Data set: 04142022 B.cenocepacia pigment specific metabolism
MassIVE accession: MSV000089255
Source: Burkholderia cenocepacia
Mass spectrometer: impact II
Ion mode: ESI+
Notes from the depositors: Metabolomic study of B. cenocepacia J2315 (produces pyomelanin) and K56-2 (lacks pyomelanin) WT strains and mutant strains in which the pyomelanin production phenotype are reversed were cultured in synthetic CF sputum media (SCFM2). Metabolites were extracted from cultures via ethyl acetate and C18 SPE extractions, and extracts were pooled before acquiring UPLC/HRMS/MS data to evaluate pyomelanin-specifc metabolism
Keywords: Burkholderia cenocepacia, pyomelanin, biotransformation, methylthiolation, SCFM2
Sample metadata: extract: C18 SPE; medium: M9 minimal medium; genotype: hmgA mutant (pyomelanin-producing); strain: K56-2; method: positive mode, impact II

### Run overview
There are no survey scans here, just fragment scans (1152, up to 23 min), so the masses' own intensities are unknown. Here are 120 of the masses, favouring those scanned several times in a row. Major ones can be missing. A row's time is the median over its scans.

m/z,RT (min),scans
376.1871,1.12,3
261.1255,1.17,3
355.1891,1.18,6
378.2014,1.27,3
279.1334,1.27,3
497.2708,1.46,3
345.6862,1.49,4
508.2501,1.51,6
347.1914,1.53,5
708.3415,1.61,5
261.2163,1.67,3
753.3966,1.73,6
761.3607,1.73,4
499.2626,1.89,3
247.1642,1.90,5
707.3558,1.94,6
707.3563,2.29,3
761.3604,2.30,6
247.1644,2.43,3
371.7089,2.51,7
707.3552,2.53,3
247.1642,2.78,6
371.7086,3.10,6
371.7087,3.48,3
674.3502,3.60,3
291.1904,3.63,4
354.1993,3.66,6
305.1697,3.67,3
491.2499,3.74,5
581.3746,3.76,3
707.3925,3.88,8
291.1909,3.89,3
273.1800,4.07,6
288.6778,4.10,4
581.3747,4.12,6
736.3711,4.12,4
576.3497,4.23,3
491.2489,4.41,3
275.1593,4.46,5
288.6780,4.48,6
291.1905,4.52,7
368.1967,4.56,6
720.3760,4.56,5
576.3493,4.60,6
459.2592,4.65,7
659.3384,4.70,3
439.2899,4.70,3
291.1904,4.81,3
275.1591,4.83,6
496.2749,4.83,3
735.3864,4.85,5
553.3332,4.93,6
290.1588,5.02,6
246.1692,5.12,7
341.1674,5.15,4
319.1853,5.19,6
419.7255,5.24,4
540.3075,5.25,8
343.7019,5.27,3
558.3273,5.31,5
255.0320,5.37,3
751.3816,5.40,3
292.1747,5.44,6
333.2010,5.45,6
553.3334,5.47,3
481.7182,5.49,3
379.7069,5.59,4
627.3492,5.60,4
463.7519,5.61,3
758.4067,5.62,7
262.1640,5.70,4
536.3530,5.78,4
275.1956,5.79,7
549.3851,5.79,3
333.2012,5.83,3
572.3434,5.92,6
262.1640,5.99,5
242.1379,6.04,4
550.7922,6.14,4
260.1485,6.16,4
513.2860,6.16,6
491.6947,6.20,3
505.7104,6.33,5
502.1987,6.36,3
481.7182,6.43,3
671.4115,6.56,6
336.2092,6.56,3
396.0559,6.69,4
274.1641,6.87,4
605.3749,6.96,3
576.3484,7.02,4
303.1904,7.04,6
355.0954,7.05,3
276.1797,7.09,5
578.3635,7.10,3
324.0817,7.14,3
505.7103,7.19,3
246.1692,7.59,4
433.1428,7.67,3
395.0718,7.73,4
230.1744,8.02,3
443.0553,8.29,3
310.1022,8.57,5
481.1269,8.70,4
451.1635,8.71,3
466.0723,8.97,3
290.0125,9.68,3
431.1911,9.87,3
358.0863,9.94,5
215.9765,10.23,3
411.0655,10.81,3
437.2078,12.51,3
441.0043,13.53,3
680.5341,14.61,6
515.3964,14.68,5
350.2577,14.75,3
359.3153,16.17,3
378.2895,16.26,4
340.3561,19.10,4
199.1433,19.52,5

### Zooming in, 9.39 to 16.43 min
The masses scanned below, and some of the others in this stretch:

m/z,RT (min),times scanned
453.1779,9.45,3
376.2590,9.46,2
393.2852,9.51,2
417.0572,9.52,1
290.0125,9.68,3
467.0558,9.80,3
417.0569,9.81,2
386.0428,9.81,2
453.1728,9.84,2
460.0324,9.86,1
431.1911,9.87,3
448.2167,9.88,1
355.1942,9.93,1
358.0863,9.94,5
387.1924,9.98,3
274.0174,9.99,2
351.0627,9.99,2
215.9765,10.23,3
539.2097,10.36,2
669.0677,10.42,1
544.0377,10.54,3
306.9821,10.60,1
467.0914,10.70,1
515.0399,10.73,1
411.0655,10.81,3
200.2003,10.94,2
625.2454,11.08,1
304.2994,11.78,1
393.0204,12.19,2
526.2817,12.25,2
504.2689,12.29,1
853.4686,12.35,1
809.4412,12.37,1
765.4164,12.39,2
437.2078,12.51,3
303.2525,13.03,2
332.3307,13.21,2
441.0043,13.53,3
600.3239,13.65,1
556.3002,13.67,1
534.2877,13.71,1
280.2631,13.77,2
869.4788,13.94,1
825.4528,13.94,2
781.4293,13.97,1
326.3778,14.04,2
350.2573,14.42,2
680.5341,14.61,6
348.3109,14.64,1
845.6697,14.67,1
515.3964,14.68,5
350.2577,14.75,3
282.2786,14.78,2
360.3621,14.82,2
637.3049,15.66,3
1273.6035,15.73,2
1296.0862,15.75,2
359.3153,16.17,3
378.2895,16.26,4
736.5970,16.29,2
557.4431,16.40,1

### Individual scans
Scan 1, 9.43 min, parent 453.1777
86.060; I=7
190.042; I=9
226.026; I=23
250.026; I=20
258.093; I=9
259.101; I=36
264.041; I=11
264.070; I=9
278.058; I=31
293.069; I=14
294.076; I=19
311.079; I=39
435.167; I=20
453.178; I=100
Formula candidates: C28H25N2O4+, score 0.11. Losses from the precursor: H2O to 435.167. By mass alone: 86.060 C4H8NO+.

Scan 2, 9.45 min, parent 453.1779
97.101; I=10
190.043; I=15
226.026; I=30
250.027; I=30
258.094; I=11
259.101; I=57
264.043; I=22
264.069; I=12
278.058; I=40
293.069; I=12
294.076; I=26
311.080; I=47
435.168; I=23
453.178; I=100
Losses from the precursor: H2O to 435.168. By mass alone: 97.101 C7H13+.

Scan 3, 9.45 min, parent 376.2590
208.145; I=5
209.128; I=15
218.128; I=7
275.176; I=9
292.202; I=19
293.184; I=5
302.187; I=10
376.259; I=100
[M+H]+ of C21H33N3O3; best candidate, uncertain: CC(C)(C)C(=O)Nc1cc(NC(=O)C(C)(C)C)cc(NC(=O)C(C)(C)C)c1. Estimated probability 0.70. Likely class: Benzene and substituted derivatives.
Ranked candidates for C21H33N3O3 [M+H]+:
0.70 CC(C)(C)C(=O)Nc1cc(NC(=O)C(C)(C)C)cc(NC(=O)C(C)(C)C)c1
0.30 something else
Peak assignments:
208.145: C11H18N3O+ loss of C10H16O2
209.128: C11H17N2O2+ loss of C10H17NO
218.128: C12H16N3O+ loss of C9H18O2
275.176: C16H23N2O2+ loss of C5H11NO
292.202: C16H26N3O2+ loss of C5H8O
302.187: C17H24N3O2+ loss of C4H10O
376.259: C21H34N3O3+ precursor

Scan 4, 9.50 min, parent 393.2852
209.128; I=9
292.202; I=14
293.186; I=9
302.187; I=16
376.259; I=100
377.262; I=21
Elutes with scan 3, and together they fit one molecule, C21H33N3O3, as [M+H]+ there and [M+NH4]+ here. [M+NH4]+ of C21H33N3O3; best candidate, uncertain: CC(C)(C)C(=O)Nc1cc(NC(=O)C(C)(C)C)cc(NC(=O)C(C)(C)C)c1. Estimated probability 0.67. Likely class: Benzene and substituted derivatives.
Ranked candidates for C21H33N3O3 [M+NH4]+:
0.67 CC(C)(C)C(=O)Nc1cc(NC(=O)C(C)(C)C)cc(NC(=O)C(C)(C)C)c1
0.05 N-[3,5-bis(2-methylbutanoylamino)phenyl]-2-methylbutanamide, CCC(C)C(=O)Nc1cc(NC(=O)C(C)CC)cc(NC(=O)C(C)CC)c1
0.28 something else
Peak assignments:
209.128: C11H17N2O2+ loss of C10H20N2O
292.202: C16H26N3O2+ loss of C5H11NO
293.186: C16H25N2O3+ loss of C5H12N2
376.259: C21H34N3O3+ loss of NH3

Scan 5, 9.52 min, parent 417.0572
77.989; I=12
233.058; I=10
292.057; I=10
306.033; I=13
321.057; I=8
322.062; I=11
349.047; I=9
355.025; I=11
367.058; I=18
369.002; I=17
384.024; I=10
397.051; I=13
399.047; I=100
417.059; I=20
Formula candidates: C15H17N2O10S+, score 0.16; C16H15F2N2O7S+, score 0.09. Losses from the precursor: H2O to 399.047, HF to 397.051.

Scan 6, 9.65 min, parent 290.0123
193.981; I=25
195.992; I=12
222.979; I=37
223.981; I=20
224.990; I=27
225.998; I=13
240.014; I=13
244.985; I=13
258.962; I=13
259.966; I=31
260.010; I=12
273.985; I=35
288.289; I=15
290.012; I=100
Losses from the precursor: CH2O2 + H2O to 225.998.

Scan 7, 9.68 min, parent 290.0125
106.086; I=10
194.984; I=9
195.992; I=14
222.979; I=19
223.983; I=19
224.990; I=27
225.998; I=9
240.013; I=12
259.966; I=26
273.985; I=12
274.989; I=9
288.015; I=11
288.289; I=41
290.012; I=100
Losses from the precursor: CH2O2 + H2O to 225.998.

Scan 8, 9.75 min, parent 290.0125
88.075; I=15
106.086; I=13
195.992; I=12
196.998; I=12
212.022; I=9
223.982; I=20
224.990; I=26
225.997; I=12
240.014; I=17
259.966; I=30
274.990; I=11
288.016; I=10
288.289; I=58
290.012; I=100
Losses from the precursor: CH2O2 + H2O to 225.997. By mass alone: 88.075 C4H10NO+.

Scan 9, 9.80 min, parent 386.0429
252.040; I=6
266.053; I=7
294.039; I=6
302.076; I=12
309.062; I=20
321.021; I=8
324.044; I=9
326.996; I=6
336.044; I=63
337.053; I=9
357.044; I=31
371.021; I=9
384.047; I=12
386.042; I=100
Likely iron adduct ion: FeC18H18O6+. Estimated probability 0.77.

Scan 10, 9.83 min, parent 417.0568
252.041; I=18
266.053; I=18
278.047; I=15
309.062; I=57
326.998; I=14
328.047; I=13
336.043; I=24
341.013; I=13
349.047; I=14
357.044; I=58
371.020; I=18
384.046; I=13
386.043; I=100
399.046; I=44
Losses from the precursor: H2O to 399.046.

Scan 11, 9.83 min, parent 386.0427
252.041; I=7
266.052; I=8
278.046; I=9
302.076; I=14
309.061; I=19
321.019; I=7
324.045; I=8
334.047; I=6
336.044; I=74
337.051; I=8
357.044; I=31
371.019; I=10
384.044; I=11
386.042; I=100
Likely iron adduct ion: FeC18H18O6+. Estimated probability 0.77.

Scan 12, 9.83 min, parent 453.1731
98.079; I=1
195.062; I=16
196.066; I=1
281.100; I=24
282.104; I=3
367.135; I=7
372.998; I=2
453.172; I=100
[M+Na]+ of C20H30O10; best candidate, uncertain: CC1CC(=O)OC(C)CC(=O)OC(C)CC(=O)OC(C)CC(=O)OC(C)CC(=O)O1. Estimated probability 0.51. Likely class: Carboxylic acids and derivatives.
Ranked candidates for C20H30O10 [M+Na]+:
0.51 CC1CC(=O)OC(C)CC(=O)OC(C)CC(=O)OC(C)CC(=O)OC(C)CC(=O)O1
0.04 CCC1OC(=O)C(CC)OC(=O)C(CC)OC(=O)C(CC)OC(=O)C(CC)OC1=O
0.45 something else
Peak assignments:
195.062: C8H12NaO4+
367.135: C16H24NaO8+ loss of C4H6O2
453.172: C20H30NaO10+ precursor

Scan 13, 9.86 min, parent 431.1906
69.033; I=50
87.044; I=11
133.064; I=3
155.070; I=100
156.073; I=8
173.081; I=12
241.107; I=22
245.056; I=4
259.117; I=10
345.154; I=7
Comes out with scan 12, and together they fit one molecule, C20H30O10, as [M+Na]+ there and [M+H]+ here. [M+H]+ of C20H30O10; best candidate, uncertain: CC1CC(=O)OC(C)CC(=O)OC(C)CC(=O)OC(C)CC(=O)OC(C)CC(=O)O1. Estimated probability 0.56. Likely class: Carboxylic acids and derivatives.
Ranked candidates for C20H30O10 [M+H]+:
0.56 CC1CC(=O)OC(C)CC(=O)OC(C)CC(=O)OC(C)CC(=O)OC(C)CC(=O)O1
0.44 something else
Peak assignments:
69.033: C4H5O+
87.044: C4H7O2+
155.070: C8H11O3+
173.081: C8H13O4+
241.107: C12H17O5+ loss of C8H14O5
259.117: C12H19O6+ loss of C8H12O4
345.154: C16H25O8+ loss of C4H6O2

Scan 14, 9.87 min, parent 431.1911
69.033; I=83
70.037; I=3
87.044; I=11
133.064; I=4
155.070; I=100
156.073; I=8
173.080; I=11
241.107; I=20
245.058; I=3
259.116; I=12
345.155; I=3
Elutes with scan 12, and the two masses fit one molecule, C20H30O10, as [M+Na]+ there and [M+H]+ here. [M+H]+ of C20H30O10; best candidate, uncertain: CC1CC(=O)OC(C)CC(=O)OC(C)CC(=O)OC(C)CC(=O)OC(C)CC(=O)O1. Estimated probability 0.56. Likely class: Carboxylic acids and derivatives.
Ranked candidates for C20H30O10 [M+H]+:
0.56 CC1CC(=O)OC(C)CC(=O)OC(C)CC(=O)OC(C)CC(=O)OC(C)CC(=O)O1
0.44 something else
Peak assignments:
69.033: C4H5O+
87.044: C4H7O2+
133.064: C9H9O+
155.070: C8H11O3+
173.080: C8H13O4+
241.107: C12H17O5+ loss of C8H14O5
259.116: C12H19O6+ loss of C8H12O4

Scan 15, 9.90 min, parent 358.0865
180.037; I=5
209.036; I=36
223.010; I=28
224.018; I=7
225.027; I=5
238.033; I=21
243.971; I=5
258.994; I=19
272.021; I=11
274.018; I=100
Formula candidates: C13H16N3O9+, score 0.27.

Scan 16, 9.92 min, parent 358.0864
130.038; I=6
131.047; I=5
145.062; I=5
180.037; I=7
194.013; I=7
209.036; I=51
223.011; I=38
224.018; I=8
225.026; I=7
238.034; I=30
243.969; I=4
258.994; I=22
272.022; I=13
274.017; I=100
Formula candidates: C13H16N3O9+, score 0.15.

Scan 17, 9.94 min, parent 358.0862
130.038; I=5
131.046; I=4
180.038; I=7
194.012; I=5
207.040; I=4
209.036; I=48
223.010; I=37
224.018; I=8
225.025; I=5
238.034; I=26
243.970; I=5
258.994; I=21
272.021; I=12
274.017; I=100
Formula candidates: C13H16N3O9+, score 0.10.

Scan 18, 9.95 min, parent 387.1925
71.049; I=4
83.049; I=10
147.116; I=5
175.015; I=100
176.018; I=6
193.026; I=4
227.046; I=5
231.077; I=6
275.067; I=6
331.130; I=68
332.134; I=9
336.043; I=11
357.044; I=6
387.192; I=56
Tentative composition C21H27N2O5+. Estimated probability 0.75.
Peak assignments:
83.049: C5H7O+
147.116: C11H15+
227.046: C12H7N2O3+ loss of C9H20O2
231.077: C12H11N2O3+ loss of C9H16O2
275.067: C13H11N2O5+ loss of C8H16
331.130: C17H19N2O5+ loss of C4H8
387.192: C21H27N2O5+ precursor

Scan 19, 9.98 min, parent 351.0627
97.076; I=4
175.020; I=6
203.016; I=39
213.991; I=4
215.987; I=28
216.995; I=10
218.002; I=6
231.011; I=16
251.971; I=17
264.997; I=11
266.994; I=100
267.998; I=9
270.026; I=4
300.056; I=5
Formula candidates: C15H15N2O6S+, score 0.24.

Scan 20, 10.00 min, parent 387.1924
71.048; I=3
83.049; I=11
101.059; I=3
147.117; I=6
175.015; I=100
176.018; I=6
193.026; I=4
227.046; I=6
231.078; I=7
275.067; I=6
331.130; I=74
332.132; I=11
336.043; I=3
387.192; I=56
Tentative composition C21H27N2O5+. Estimated probability 0.75.
Peak assignments:
83.049: C5H7O+
147.117: C11H15+
193.026: C8H5N2O4+ loss of C13H22O
227.046: C12H7N2O3+ loss of C9H20O2
231.078: C12H11N2O3+ loss of C9H16O2
275.067: C13H11N2O5+ loss of C8H16
331.130: C17H19N2O5+ loss of C4H8
387.192: C21H27N2O5+ precursor

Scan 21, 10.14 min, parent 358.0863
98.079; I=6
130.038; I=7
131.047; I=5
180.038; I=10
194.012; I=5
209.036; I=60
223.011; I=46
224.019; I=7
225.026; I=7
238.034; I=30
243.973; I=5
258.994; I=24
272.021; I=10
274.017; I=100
Formula candidates: C13H16N3O9+, score 0.09.

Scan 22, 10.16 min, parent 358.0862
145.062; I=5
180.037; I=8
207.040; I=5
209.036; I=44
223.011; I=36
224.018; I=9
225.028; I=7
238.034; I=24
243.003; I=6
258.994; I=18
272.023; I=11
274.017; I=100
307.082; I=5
Formula candidates: C13H16N3O9+, score 0.15.

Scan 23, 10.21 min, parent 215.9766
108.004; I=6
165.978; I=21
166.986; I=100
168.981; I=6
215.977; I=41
Reads as inorganic or metal-containing ion. Estimated probability 0.80.

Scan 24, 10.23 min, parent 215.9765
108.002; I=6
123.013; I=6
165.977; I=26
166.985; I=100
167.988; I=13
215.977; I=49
Reads as inorganic or metal-containing ion. Estimated probability 0.80.

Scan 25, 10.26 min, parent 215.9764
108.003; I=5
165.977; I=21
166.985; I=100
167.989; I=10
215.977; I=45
Reads as inorganic or metal-containing ion. Estimated probability 0.80.

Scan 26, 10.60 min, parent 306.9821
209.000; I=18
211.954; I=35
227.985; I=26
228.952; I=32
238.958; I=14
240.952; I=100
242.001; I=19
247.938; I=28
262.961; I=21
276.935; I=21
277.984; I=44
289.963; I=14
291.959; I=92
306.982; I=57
Reads as inorganic or metal-containing ion. Estimated probability 0.80.

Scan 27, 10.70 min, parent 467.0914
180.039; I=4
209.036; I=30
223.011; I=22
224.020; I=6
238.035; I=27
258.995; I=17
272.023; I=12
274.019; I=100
Tentative composition C25H21Cl2N2O3+. Estimated probability 0.66.
Peak assignments:
272.023: C12H12Cl2NO2+ loss of C13H9NO
274.019: C15H10Cl2N+ loss of C10H11NO3

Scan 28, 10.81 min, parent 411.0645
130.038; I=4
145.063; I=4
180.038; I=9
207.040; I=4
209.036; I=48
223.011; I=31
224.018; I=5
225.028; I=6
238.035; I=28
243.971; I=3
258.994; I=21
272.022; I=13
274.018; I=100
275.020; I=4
Formula candidates: C20H15N2O6S+, score 0.10.

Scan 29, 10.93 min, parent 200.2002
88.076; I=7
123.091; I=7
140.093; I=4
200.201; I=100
Ion C12H26NO+, likely [M+H]+ of C12H25NO; structure open.

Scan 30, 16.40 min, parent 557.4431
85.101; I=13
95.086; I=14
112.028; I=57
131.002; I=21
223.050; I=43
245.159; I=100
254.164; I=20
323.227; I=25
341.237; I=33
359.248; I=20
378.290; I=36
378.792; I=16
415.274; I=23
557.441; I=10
By mass alone: 95.086 C7H11+, 85.101 C6H13+.

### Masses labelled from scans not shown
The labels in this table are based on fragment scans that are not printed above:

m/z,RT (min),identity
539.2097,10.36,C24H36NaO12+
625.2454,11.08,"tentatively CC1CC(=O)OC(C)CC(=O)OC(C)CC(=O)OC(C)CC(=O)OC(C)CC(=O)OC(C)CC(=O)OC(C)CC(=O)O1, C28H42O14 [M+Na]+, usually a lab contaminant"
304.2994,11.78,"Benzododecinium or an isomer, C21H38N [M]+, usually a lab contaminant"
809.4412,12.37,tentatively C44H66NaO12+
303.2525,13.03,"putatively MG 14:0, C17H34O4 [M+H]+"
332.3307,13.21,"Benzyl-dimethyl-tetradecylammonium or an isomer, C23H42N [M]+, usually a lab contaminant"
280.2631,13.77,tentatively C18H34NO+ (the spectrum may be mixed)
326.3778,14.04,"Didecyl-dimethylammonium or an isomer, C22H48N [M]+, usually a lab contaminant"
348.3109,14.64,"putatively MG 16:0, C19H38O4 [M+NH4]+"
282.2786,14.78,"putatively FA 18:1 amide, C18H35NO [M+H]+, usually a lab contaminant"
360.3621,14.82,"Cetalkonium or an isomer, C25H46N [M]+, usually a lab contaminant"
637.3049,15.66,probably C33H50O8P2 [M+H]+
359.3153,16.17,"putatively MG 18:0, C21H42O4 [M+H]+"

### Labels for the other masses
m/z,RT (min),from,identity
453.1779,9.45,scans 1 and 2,unlabelled
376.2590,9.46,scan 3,"tentatively CC(C)(C)C(=O)Nc1cc(NC(=O)C(C)(C)C)cc(NC(=O)C(C)(C)C)c1, C21H33N3O3 [M+H]+, usually a lab contaminant"
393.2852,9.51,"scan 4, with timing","probably [M+NH4]+ of the molecule that gives 376.2590 (C21H33N3O3), usually a lab contaminant"
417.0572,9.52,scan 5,unlabelled
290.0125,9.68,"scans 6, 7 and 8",unlabelled
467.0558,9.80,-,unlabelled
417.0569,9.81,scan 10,unlabelled
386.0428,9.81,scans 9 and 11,probably an iron adduct ion
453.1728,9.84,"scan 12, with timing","probably [M+Na]+ of the molecule that gives 431.1911 (C20H30O10), usually a lab contaminant"
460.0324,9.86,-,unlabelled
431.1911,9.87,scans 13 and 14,"tentatively CC1CC(=O)OC(C)CC(=O)OC(C)CC(=O)OC(C)CC(=O)OC(C)CC(=O)O1, C20H30O10 [M+H]+, usually a lab contaminant"
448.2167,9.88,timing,"probably [M+NH4]+ of the molecule that gives 431.1911 (C20H30O10), usually a lab contaminant"
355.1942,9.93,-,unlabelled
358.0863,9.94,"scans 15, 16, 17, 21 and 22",unlabelled
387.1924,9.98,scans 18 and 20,tentatively C21H27N2O5+
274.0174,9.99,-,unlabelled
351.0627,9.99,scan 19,unlabelled
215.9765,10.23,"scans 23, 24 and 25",probably an inorganic or metal-containing ion
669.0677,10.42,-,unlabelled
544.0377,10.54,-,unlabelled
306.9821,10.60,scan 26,probably an inorganic or metal-containing ion
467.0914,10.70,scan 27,tentatively C25H21Cl2N2O3+
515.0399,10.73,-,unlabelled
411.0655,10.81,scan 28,unlabelled
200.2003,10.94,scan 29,probably C12H25NO [M+H]+
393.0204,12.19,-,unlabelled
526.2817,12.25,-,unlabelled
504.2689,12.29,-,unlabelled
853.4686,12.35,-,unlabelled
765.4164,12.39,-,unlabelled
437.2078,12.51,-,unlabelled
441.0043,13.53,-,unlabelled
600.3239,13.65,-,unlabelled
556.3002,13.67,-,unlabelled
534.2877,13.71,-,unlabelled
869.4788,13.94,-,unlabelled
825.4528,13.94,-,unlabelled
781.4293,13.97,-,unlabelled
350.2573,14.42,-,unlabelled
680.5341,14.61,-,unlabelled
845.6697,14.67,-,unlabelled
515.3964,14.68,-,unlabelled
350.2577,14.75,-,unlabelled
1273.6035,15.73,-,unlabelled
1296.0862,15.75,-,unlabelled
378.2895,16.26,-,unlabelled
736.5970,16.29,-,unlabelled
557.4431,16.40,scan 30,unlabelled

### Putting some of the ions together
- At 9.46 min, 2 masses probably come from one molecule, tentatively CC(C)(C)C(=O)Nc1cc(NC(=O)C(C)(C)C)cc(NC(=O)C(C)(C)C)c1 (C21H33N3O3), usually a lab contaminant: 376.2590 [M+H]+ and 393.2852 [M+NH4]+.
- At 9.87 min, 3 masses probably come from one molecule, tentatively CC1CC(=O)OC(C)CC(=O)OC(C)CC(=O)OC(C)CC(=O)OC(C)CC(=O)O1 (C20H30O10), usually a lab contaminant: 431.1911 [M+H]+, 453.1728 [M+Na]+ and 448.2167 [M+NH4]+.